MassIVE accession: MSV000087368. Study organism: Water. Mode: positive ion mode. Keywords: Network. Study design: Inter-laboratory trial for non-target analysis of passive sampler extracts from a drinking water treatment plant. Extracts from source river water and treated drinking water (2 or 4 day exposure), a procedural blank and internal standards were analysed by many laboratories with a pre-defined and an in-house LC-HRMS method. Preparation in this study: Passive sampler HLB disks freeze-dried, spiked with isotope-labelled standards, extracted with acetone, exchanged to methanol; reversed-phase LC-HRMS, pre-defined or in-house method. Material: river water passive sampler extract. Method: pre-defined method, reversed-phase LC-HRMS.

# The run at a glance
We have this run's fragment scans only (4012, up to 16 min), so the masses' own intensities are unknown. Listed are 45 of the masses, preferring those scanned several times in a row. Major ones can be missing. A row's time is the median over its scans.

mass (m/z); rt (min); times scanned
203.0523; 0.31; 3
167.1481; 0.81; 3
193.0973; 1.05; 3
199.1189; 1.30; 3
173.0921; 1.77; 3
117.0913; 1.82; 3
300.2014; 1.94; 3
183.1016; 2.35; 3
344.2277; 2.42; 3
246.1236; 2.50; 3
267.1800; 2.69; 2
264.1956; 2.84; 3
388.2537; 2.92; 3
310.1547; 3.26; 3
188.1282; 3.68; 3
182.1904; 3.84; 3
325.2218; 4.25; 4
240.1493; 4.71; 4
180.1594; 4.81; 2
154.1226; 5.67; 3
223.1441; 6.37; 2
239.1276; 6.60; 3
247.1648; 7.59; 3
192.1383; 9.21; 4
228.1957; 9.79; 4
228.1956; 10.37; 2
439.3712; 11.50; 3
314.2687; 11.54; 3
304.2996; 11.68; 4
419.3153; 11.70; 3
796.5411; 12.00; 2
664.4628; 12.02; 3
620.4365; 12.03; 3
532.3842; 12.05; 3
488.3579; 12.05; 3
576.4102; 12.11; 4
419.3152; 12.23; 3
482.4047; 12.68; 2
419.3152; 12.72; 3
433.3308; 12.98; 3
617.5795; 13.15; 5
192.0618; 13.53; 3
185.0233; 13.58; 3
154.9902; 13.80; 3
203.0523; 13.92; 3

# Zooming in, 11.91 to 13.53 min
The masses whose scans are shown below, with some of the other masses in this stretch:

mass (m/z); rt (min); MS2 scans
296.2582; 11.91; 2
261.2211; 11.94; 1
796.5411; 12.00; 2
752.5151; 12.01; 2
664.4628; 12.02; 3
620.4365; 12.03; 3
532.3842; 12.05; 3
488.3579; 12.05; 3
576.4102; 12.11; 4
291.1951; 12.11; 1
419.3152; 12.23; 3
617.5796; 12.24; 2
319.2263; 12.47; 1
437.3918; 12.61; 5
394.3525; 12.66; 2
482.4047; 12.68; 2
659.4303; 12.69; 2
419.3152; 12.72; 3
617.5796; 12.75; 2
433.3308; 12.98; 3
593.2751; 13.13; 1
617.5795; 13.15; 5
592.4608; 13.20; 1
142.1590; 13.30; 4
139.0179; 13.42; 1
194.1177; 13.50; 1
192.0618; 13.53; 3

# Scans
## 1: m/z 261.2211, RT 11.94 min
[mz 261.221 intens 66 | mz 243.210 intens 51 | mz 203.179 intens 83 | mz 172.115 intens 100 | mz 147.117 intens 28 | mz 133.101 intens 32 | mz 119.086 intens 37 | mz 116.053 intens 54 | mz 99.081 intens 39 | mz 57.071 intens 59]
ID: Ion formula C18H29O+; adduct and structure open.
Assigned peaks:
  57.071 C4H9+
  99.081 C6H11O+ loss of C12H18
  119.086 C9H11+ loss of C9H18O
  133.101 C10H13+ loss of C8H16O
  147.117 C11H15+ loss of C7H14O
  203.179 C15H23+ loss of C3H6O
  261.221 C18H29O+ precursor

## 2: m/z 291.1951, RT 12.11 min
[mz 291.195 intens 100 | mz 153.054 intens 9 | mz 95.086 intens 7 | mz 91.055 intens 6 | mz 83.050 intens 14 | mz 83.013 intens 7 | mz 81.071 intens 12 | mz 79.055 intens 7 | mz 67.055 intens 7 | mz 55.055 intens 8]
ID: Ion C18H27O3+, likely [M+H]+ of C18H26O3; structure open.
Assigned peaks:
  55.055 C4H7+
  67.055 C5H7+
  79.055 C6H7+
  81.071 C6H9+
  83.013 C4H3O2+
  83.050 C5H7O+
  91.055 C7H7+
  95.086 C7H11+ loss of C11H16O3
  153.054 C8H9O3+ loss of C10H18
  291.195 C18H27O3+ precursor

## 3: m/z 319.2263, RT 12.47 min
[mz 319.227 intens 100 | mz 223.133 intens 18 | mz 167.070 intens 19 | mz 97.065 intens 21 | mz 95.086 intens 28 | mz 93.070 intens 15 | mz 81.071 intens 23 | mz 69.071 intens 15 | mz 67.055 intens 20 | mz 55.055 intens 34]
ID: Ion C20H31O3+, likely [M+H]+ of C20H30O3; structure open.
Assigned peaks:
  55.055 C4H7+
  67.055 C5H7+
  69.071 C5H9+
  81.071 C6H9+
  93.070 C7H9+
  95.086 C7H11+
  97.065 C6H9O+
  167.070 C9H11O3+ loss of C11H20
  223.133 C13H19O3+ loss of C7H12
  319.227 C20H31O3+ precursor

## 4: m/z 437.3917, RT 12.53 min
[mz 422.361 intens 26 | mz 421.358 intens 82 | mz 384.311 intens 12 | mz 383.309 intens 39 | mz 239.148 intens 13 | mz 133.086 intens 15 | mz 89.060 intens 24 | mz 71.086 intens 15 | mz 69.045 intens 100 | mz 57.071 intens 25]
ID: By mass alone: 133.086 C6H13O3+, 89.060 C4H9O2+. Possible markers: 133.086 (polyethylene glycol unit), 89.060 (polyethylene glycol unit). No confident formula. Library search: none.

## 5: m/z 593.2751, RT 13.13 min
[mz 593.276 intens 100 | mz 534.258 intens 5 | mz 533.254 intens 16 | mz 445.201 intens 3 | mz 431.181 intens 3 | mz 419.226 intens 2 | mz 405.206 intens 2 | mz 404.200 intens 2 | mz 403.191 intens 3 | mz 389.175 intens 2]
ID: Tentative composition C35H37N4O5+.

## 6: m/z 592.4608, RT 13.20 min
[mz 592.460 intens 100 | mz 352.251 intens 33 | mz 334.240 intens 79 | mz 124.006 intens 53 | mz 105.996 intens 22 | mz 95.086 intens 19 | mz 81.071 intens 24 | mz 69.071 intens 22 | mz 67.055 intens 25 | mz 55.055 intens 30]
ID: Ion formula C32H66NO6S+; adduct and structure open. Likely class: Fatty Acyls.
Assigned peaks:
  55.055 C4H7+
  67.055 C5H7+
  69.071 C5H9+
  81.071 C6H9+
  95.086 C7H11+
  105.996 C2H4NO2S+
  124.006 C2H6NO3S+
  592.460 C32H66NO6S+ precursor

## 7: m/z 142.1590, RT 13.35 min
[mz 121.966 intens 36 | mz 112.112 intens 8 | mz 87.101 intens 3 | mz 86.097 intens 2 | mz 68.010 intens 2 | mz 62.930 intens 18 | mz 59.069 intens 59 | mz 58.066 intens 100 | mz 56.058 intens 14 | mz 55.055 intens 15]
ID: Ion formula C9H20N+; adduct and structure open. A better scan would help confirm this. Much of the strong signal is not assigned to this ion.

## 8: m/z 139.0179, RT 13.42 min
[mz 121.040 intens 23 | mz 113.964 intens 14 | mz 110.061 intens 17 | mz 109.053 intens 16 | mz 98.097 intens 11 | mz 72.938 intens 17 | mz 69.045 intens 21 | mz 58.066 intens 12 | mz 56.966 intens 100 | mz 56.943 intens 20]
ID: No confident formula. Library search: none.

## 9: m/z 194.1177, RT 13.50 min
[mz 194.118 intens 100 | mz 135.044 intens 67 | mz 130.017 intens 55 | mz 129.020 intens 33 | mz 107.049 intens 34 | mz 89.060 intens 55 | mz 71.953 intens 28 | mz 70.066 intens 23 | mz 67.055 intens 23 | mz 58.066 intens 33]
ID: Ion C11H16NO2+, likely [M+H]+ of C11H15NO2; structure open.
Assigned peaks:
  58.066 C3H8N+ loss of C8H8O2
  67.055 C5H7+ loss of C6H9NO2
  70.066 C4H8N+ loss of C7H8O2
  107.049 C7H7O+ loss of C4H9NO
  135.044 C8H7O2+ loss of C3H9N
  194.118 C11H16NO2+ precursor

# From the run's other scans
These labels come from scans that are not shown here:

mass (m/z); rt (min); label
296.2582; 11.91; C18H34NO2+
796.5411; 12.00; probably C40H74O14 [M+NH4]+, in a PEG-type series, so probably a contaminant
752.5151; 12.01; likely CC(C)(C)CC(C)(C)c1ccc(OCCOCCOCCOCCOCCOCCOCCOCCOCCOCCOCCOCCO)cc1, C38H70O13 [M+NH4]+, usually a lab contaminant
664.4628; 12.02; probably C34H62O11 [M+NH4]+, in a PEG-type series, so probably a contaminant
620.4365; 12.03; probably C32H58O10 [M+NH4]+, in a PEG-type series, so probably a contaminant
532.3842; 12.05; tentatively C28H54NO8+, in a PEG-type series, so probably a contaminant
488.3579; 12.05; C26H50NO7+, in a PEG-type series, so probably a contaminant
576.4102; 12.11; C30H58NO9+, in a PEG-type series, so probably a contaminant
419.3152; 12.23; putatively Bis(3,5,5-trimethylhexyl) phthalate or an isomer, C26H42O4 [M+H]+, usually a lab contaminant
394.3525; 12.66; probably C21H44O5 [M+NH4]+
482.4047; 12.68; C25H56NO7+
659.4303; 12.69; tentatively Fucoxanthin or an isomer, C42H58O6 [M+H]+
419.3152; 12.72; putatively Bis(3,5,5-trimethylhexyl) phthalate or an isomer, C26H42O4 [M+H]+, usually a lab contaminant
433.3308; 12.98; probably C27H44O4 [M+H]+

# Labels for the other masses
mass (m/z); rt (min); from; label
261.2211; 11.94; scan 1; C18H29O+
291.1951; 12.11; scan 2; probably C18H26O3 [M+H]+
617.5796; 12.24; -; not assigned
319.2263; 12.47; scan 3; probably C20H30O3 [M+H]+
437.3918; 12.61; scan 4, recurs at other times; not assigned (perhaps background, or a peak's tail)
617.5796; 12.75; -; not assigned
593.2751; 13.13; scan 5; tentatively C35H37N4O5+
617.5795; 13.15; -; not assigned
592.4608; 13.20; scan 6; C32H66NO6S+
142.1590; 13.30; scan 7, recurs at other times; probably C9H20N+ (the spectrum may be mixed) (perhaps background, or a peak's tail)
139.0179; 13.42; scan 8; not assigned
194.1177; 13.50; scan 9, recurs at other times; probably C11H15NO2 [M+H]+ (perhaps background, or a peak's tail)
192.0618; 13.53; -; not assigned